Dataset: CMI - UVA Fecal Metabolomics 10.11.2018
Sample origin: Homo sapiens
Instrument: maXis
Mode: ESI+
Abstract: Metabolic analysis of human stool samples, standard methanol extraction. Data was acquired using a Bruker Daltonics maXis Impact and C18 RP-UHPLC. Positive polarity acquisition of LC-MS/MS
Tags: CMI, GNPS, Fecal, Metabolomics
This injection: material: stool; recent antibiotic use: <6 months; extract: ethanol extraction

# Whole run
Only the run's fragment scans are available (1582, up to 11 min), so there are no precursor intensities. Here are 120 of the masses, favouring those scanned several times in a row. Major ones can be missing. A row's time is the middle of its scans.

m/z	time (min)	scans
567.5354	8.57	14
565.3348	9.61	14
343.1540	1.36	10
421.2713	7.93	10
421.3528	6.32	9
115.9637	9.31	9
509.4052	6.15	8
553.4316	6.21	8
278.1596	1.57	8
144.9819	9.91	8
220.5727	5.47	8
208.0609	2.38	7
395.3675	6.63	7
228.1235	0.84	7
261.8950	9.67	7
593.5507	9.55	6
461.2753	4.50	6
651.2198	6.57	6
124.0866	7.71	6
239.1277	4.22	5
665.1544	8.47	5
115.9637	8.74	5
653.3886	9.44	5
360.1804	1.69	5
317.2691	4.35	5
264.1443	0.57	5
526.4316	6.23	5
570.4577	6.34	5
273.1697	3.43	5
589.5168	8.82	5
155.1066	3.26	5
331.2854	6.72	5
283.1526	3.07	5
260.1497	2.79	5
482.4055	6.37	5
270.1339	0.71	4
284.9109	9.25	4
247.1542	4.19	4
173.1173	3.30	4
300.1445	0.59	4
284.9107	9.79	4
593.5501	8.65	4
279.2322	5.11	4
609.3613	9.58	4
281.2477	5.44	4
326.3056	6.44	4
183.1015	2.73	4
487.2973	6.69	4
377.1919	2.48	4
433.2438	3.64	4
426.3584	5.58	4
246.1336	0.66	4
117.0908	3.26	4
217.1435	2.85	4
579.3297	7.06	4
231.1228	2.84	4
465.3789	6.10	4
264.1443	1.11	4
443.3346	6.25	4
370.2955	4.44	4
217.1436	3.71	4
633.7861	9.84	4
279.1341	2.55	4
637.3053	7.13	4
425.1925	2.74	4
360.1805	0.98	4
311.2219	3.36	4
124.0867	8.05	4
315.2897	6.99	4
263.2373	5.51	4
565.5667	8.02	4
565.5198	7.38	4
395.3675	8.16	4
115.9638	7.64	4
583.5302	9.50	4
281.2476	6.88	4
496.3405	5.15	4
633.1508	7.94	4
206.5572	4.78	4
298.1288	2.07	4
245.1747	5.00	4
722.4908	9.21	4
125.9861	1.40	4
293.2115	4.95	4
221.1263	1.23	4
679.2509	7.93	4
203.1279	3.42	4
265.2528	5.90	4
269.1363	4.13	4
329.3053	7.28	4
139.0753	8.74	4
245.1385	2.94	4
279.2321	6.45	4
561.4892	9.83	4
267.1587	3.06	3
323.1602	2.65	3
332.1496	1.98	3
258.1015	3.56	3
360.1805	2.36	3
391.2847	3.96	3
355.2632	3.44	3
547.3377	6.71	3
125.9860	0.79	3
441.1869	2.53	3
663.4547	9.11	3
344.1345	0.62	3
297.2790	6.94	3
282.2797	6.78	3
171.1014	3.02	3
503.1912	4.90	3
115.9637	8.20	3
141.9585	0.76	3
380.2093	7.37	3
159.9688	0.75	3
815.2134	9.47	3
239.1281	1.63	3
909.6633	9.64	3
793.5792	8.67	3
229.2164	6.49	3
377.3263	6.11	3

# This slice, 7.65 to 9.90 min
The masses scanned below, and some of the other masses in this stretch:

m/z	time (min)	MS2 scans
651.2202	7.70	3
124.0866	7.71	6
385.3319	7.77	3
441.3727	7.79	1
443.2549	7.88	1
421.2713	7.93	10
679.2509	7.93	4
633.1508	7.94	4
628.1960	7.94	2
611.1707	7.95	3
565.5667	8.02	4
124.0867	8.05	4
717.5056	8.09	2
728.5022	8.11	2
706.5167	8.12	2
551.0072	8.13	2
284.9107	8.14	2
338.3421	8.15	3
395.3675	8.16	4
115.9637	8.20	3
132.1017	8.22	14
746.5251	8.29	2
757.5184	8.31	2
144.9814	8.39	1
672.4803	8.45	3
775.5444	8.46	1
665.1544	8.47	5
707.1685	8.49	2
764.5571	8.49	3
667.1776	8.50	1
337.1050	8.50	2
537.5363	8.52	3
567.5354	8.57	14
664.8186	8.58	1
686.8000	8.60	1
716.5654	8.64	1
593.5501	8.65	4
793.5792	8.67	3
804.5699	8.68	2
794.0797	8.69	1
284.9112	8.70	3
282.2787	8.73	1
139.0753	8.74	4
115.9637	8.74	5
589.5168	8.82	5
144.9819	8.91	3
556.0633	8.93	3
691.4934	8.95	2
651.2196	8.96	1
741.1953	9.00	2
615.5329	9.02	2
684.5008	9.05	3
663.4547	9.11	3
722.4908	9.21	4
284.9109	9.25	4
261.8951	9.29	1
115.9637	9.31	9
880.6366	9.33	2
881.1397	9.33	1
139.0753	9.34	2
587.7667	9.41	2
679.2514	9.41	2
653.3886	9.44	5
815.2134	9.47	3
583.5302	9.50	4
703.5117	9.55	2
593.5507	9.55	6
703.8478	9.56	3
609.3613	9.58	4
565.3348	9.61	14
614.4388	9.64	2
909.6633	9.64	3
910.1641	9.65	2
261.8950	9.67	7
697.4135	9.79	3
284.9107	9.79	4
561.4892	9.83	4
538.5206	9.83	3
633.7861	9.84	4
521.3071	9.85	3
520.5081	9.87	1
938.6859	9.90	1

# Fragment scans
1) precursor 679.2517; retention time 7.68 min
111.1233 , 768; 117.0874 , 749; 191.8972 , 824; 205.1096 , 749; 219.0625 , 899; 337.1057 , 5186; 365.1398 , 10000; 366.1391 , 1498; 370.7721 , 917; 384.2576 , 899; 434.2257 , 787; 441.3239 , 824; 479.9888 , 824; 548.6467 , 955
Tentative composition C36H35N6O8+.
Assigned peaks:
  366.1391 = C15H20N5O6+
  337.1057 = C20H17O5+
  219.0625 = C8H7N6O2+

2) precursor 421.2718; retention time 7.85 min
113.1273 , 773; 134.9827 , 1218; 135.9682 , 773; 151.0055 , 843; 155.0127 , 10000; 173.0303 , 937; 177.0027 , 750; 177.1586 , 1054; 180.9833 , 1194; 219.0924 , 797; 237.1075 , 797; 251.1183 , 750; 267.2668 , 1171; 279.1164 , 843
Tentative composition C21H42O6P+.

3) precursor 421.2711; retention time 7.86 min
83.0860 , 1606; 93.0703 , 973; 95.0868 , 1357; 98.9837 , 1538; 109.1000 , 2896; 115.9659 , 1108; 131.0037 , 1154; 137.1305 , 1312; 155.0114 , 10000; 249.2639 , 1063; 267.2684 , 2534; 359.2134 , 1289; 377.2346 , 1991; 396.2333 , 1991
By mass alone: 93.0703 C7H9+.

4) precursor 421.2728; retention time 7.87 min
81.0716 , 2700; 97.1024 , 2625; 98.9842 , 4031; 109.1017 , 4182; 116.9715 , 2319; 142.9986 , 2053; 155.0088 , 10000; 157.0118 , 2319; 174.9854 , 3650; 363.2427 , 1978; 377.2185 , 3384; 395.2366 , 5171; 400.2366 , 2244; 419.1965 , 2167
Not annotated.

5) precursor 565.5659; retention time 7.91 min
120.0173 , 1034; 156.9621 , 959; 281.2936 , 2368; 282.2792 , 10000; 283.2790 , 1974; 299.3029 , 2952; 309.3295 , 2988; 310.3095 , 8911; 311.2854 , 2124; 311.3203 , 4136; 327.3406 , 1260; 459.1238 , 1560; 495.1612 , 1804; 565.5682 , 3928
Tentative composition C36H73N2O2+.
Ranked candidates for C36H72N2O2 [M+H]+:
  N-[2-(hexadecanoylamino)ethyl]octadecanamide, CCCCCCCCCCCCCCCCCC(=O)NCCNC(=O)CCCCCCCCCCCCCCC 0.27
  N-[4-(hexadecanoylamino)butyl]hexadecanamide, CCCCCCCCCCCCCCCC(=O)NCCCCNC(=O)CCCCCCCCCCCCCCC 0.05
  not listed 0.68
Assigned peaks:
  565.5682 = C36H73N2O2+ precursor
  310.3095 = C20H40NO+
  282.2792 = C18H36NO+
  281.2936 = C18H37N2+

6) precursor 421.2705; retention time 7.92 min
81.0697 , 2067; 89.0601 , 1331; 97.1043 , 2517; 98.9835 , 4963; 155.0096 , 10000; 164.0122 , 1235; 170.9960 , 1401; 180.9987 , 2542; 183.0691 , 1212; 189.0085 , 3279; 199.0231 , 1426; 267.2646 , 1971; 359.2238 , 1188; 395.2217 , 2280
By mass alone: 89.0601 C4H9O2+, 81.0697 C6H9+.

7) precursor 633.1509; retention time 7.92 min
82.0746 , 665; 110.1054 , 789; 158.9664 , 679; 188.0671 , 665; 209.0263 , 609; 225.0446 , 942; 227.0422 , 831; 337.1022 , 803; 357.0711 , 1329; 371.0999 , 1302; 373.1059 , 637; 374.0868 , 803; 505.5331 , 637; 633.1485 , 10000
Tentative composition C33H31Cl2N4O3S+. This scan alone may not settle the call.
Assigned peaks:
  633.1485 = C33H31Cl2N4O3S+ precursor
  337.1022 = C18H22ClO2S+
  227.0422 = C9H17Cl2S+
  158.9664 = C6H4ClOS+

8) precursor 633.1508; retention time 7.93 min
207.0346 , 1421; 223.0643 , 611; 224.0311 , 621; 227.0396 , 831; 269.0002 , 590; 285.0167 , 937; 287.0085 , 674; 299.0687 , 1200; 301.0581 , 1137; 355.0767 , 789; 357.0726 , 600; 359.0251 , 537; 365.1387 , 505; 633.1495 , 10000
Tentative composition C33H31Cl2N4O3S+. This scan alone may not settle the call.
Assigned peaks:
  633.1495 = C33H31Cl2N4O3S+ precursor
  301.0581 = C15H19Cl2S+
  287.0085 = C10H9Cl2N4O2+
  285.0167 = C13H6ClN4O2+
  227.0396 = C10H12ClN2S+
  207.0346 = C7H12ClN2OS+

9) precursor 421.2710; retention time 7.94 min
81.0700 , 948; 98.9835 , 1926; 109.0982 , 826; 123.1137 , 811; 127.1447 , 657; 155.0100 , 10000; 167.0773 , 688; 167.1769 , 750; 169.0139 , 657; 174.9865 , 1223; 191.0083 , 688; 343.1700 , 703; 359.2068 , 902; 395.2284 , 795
Tentative composition C21H42O6P+.
Ranked candidates for C21H41O6P [M+H]+:
  CPA(18:0/0:0), CCCCCCCCCCCCCCCCCC(=O)OCC1COP(=O)(O)O1 0.14
  CCCCCCCC=CCCCCCCCCC1OCC(COP(=O)(O)O)O1 0.10
  CCCCCCCCC=CCCCCCCCC1OCC(COP(=O)(O)O)O1 0.06
  not listed 0.70
Assigned peaks:
  155.0100 = C3H8O5P+
  98.9835 = H4O4P+
  81.0700 = C6H9+

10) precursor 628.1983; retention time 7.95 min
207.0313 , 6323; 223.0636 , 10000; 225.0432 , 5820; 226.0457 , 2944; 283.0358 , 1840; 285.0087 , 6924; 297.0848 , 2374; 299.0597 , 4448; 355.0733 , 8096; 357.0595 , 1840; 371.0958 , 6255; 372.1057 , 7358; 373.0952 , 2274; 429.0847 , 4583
Reads as siloxane background ion. This scan alone may not settle the call.

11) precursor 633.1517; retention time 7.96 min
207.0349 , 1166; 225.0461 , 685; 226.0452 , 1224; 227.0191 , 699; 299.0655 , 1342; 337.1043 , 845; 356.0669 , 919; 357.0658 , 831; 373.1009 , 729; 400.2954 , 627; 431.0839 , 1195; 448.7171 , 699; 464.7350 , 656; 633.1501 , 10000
Tentative composition C33H31Cl2N4O3S+. This scan alone may not settle the call.
Assigned peaks:
  633.1501 = C33H31Cl2N4O3S+ precursor
  226.0452 = C11H13ClNS+
  207.0349 = C7H12ClN2OS+

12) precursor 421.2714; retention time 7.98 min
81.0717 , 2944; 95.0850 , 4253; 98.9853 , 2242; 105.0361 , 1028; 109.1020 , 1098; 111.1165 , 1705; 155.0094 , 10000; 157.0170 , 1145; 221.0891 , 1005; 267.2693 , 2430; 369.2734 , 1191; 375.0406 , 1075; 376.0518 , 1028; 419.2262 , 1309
Tentative composition C21H42O6P+.

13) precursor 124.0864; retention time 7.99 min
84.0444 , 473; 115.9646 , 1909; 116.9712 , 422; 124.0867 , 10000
Tentative composition C6H10N3+. This scan alone may not settle the call.

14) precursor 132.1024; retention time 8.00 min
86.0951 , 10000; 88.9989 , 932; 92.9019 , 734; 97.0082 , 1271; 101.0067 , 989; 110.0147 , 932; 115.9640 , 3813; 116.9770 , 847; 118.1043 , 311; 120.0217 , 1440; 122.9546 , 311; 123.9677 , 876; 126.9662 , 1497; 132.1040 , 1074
Composition C6H14NO2+; not identified further. This scan alone may not settle the call.

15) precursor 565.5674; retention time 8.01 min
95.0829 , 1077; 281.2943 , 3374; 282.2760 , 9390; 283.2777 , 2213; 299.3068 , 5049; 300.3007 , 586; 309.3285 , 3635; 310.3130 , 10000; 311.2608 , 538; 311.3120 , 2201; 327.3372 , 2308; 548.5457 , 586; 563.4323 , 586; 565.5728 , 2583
Composition C36H73N2O2+; not identified further. This scan alone may not settle the call.

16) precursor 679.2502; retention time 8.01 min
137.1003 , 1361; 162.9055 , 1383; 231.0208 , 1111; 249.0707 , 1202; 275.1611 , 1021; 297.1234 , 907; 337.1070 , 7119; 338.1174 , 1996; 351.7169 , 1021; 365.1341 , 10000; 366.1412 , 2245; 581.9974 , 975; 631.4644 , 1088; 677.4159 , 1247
Tentative composition C36H35N6O8+. This scan alone may not settle the call.
Assigned peaks:
  338.1174 = C23H16NO2+
  297.1234 = C17H17N2O3+
  275.1611 = C13H19N6O+
  249.0707 = C8H13N2O7+

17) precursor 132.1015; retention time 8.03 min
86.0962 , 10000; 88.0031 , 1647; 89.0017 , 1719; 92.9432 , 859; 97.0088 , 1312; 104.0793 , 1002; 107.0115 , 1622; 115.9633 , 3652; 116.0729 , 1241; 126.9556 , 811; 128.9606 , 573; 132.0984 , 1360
C6H14NO2+; most likely C6H13NO2 as [M+H]+. No structure assigned. Some main peaks are unassigned, so the spectrum may be mixed.

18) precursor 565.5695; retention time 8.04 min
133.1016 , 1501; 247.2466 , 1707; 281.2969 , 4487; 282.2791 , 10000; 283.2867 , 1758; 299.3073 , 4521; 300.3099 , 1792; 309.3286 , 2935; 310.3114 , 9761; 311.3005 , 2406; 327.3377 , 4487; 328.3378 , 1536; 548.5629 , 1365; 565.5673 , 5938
Composition C36H73N2O2+; not identified further. This scan alone may not settle the call.

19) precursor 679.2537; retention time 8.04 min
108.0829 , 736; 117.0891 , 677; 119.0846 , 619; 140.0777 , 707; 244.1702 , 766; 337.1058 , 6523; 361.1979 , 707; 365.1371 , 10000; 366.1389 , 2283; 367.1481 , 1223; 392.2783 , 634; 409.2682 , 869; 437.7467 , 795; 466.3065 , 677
Tentative composition C36H35N6O8+. This scan alone may not settle the call.
Assigned peaks:
  365.1371 = C22H21O5+
  361.1979 = C17H25N6O3+
  337.1058 = C20H17O5+
  119.0846 = C9H11+

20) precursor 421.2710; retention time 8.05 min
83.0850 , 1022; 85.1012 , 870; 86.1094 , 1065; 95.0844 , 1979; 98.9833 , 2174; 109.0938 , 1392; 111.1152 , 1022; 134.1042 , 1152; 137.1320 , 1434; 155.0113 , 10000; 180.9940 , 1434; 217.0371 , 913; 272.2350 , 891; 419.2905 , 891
By mass alone: 137.1320 C10H17+, 85.1012 C6H13+, 83.0850 C6H11+.

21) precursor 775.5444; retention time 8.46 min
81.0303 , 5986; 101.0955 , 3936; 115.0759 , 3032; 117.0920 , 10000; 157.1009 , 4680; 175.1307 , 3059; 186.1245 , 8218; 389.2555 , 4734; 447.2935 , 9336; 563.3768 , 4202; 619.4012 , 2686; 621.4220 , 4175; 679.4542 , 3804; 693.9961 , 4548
By mass alone: 157.1009 C12H13+.

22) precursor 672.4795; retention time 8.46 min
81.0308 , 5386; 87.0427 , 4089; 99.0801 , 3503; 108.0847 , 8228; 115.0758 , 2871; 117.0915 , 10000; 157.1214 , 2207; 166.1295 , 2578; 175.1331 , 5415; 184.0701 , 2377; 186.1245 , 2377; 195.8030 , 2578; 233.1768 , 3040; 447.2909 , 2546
By mass alone: 115.0758 C6H11O2+, 99.0801 C6H11O+.

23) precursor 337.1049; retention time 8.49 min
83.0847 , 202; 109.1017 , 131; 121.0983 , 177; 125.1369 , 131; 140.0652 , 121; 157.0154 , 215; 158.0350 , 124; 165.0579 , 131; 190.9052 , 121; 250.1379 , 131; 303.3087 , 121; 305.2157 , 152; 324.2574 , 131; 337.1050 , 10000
Tentative composition C18H18NaO5+.

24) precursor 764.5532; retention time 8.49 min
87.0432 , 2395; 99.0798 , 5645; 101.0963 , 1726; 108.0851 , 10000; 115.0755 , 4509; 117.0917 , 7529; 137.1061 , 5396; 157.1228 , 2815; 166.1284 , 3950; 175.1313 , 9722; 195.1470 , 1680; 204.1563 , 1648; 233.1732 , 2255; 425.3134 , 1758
By mass alone: 115.0755 C6H11O2+, 101.0963 C6H13O+.

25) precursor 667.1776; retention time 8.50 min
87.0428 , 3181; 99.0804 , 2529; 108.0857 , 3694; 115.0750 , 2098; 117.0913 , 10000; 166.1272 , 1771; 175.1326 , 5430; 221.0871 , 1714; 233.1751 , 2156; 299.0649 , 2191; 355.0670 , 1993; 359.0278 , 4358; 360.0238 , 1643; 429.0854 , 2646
Reads as siloxane background ion. This scan alone may not settle the call.

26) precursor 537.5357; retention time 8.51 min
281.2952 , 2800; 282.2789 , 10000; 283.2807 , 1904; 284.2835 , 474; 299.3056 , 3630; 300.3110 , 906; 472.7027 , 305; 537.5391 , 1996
C34H69N2O2+; most likely C34H68N2O2 as [M+H]+. No structure assigned. This scan alone may not settle the call.
Ranked candidates for C34H68N2O2 [M+H]+:
  N-[2-(hexadecanoylamino)ethyl]hexadecanamide, CCCCCCCCCCCCCCCC(=O)NCCNC(=O)CCCCCCCCCCCCCCC 0.20
  2-hexyl-N-[2-(2-hexyldecanoylamino)ethyl]decanamide, CCCCCCCCC(CCCCCC)C(=O)NCCNC(=O)C(CCCCCC)CCCCCCCC 0.06
  not listed 0.74
Assigned peaks:
  537.5391 = C34H69N2O2+ precursor
  299.3056 = C18H39N2O+
  282.2789 = C18H36NO+
  281.2952 = C18H37N2+

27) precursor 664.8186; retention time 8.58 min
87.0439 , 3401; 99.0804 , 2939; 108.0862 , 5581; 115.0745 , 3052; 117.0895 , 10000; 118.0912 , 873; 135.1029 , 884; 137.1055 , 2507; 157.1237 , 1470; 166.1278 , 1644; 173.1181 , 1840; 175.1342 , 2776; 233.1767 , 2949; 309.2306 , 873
By mass alone: 99.0804 C6H11O+, 87.0439 C4H7O2+.

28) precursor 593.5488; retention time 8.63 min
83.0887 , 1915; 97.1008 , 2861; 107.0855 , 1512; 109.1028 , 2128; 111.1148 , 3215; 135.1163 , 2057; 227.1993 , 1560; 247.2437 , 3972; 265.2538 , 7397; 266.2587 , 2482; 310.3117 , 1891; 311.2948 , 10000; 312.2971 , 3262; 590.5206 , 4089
Tentative composition C38H73O4+.

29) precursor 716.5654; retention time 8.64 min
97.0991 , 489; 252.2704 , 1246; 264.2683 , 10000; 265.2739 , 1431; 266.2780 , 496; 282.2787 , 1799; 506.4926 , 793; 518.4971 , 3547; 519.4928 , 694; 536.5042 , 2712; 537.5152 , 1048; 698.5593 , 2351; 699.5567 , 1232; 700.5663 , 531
C40H78NO9+; most likely C40H77NO9 as [M+H]+. No structure assigned. Likely class: Sphingolipids. This scan alone may not settle the call.
Assigned peaks:
  536.5042 = C34H66NO3+
  519.4928 = C38H63+
  506.4926 = C33H64NO2+
  282.2787 = C18H36NO+
  264.2683 = C18H34N+

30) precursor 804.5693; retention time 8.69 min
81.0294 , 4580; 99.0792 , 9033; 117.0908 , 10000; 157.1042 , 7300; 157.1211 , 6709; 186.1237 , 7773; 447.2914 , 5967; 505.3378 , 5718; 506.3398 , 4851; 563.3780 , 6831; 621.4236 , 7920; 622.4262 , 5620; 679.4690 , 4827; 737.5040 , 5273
By mass alone: 117.0908 C6H13O2+.

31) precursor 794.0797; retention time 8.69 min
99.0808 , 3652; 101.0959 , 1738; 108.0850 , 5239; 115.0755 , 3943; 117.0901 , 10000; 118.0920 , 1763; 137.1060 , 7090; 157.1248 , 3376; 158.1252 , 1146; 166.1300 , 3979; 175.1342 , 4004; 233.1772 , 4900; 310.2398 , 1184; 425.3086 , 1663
By mass alone: 115.0755 C6H11O2+, 101.0959 C6H13O+, 99.0808 C6H11O+.

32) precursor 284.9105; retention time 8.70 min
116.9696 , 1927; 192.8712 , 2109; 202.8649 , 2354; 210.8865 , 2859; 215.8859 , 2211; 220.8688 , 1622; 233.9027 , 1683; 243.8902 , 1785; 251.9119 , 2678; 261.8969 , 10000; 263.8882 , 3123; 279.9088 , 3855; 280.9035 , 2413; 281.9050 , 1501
Reads as inorganic or metal-containing ion.

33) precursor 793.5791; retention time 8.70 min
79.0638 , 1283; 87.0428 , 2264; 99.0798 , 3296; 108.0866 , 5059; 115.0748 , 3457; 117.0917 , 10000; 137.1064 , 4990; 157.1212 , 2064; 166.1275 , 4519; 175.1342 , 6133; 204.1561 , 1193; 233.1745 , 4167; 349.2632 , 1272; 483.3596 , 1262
By mass alone: 137.1064 C8H13N2+, 115.0748 C6H11O2+.

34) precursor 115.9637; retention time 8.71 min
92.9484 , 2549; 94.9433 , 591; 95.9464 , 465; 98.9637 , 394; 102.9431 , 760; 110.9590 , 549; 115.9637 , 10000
Reads as inorganic or metal-containing ion.

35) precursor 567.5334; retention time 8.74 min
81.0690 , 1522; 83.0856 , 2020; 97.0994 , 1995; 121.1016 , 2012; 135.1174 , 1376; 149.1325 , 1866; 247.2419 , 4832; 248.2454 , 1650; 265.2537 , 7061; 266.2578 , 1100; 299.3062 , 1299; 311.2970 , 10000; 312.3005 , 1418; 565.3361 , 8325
Tentative composition C36H71O4+. This scan alone may not settle the call.

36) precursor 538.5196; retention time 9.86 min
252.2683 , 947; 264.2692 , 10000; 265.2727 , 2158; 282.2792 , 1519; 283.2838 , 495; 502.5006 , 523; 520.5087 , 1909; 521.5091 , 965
[M+H]+ of Cer 18:1;O2/16:0, C34H67NO3 (rule-based lipid annotation).
Assigned peaks:
  520.5087 = C34H66NO2+ (loss of H2O)
  282.2792 = C18H36NO+
  252.2683 = C17H34N+

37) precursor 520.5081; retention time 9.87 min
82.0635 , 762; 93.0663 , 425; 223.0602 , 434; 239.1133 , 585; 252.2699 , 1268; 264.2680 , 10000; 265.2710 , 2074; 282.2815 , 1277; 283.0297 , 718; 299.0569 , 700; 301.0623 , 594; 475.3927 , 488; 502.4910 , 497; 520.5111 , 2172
Appears at about the same time as scan 36, and the two masses fit one molecule, C34H67NO3, as [M+H]+ there and [M+H-H2O]+ here. So this ion is probably C34H66NO2+.
Assigned peaks:
  520.5111 = C34H66NO2+ precursor
  264.2680 = C18H34N+

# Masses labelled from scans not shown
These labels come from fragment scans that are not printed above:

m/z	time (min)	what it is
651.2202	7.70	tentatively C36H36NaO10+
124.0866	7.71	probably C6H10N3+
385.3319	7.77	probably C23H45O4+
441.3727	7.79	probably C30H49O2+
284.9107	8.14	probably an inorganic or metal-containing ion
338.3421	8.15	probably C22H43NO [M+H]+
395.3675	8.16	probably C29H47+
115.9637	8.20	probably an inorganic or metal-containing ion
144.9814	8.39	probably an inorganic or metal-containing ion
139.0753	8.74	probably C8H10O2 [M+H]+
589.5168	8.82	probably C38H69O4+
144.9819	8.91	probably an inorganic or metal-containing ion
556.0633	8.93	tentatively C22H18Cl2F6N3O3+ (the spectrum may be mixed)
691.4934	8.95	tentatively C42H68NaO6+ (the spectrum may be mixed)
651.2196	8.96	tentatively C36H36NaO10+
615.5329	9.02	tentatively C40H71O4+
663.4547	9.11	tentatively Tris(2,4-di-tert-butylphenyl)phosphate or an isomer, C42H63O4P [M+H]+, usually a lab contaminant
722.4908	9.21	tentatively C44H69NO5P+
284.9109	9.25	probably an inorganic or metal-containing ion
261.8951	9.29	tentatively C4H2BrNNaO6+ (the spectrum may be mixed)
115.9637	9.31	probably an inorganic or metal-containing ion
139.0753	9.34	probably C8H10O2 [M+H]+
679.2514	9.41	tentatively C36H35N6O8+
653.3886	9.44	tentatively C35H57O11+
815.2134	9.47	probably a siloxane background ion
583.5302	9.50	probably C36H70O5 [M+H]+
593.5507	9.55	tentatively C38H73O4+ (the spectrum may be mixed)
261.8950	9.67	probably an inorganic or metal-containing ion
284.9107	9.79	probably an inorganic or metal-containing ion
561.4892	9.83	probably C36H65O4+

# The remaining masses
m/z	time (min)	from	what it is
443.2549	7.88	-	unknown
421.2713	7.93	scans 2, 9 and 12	tentatively C21H42O6P+
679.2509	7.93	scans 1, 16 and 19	tentatively C36H35N6O8+
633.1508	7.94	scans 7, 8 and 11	tentatively C33H31Cl2N4O3S+
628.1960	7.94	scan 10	probably a siloxane background ion
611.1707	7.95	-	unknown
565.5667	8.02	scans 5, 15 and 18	tentatively C36H73N2O2+
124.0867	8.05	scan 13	tentatively C6H10N3+
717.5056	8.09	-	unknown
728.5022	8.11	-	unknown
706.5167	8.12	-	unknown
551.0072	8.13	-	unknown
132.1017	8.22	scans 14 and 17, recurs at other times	probably C6H13NO2 [M+H]+ (the spectrum may be mixed) (perhaps background, or a peak's tail)
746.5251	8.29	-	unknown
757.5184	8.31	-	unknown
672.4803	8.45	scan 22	unknown
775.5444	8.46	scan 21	unknown
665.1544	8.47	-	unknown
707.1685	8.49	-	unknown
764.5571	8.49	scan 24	unknown
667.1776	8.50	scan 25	probably a siloxane background ion
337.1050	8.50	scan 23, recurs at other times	tentatively C18H18NaO5+ (perhaps background, or a peak's tail)
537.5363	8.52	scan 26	probably C34H68N2O2 [M+H]+
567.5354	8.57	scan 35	tentatively C36H71O4+
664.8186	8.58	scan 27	unknown
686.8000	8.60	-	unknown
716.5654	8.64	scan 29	probably C40H77NO9 [M+H]+
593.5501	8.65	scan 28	tentatively C38H73O4+
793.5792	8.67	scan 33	unknown
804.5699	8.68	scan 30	unknown
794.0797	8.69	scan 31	unknown
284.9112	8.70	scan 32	probably an inorganic or metal-containing ion
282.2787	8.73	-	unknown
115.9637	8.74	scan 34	probably an inorganic or metal-containing ion
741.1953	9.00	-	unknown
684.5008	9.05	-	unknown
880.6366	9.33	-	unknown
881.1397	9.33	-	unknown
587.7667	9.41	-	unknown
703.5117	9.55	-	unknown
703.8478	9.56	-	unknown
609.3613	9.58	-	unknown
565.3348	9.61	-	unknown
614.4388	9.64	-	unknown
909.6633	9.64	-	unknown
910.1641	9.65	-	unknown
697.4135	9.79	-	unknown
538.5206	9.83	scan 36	Cer 18:1;O2/16:0, C34H67NO3 [M+H]+
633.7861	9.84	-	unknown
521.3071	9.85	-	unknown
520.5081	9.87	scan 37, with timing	probably [M+H-H2O]+ of the molecule that gives 538.5206 (Cer 18:1;O2/16:0)
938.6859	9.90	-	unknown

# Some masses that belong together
- At 9.83 min, 2 masses probably come from one molecule, Cer 18:1;O2/16:0 (C34H67NO3): 538.5206 [M+H]+ and 520.5081 [M+H-H2O]+.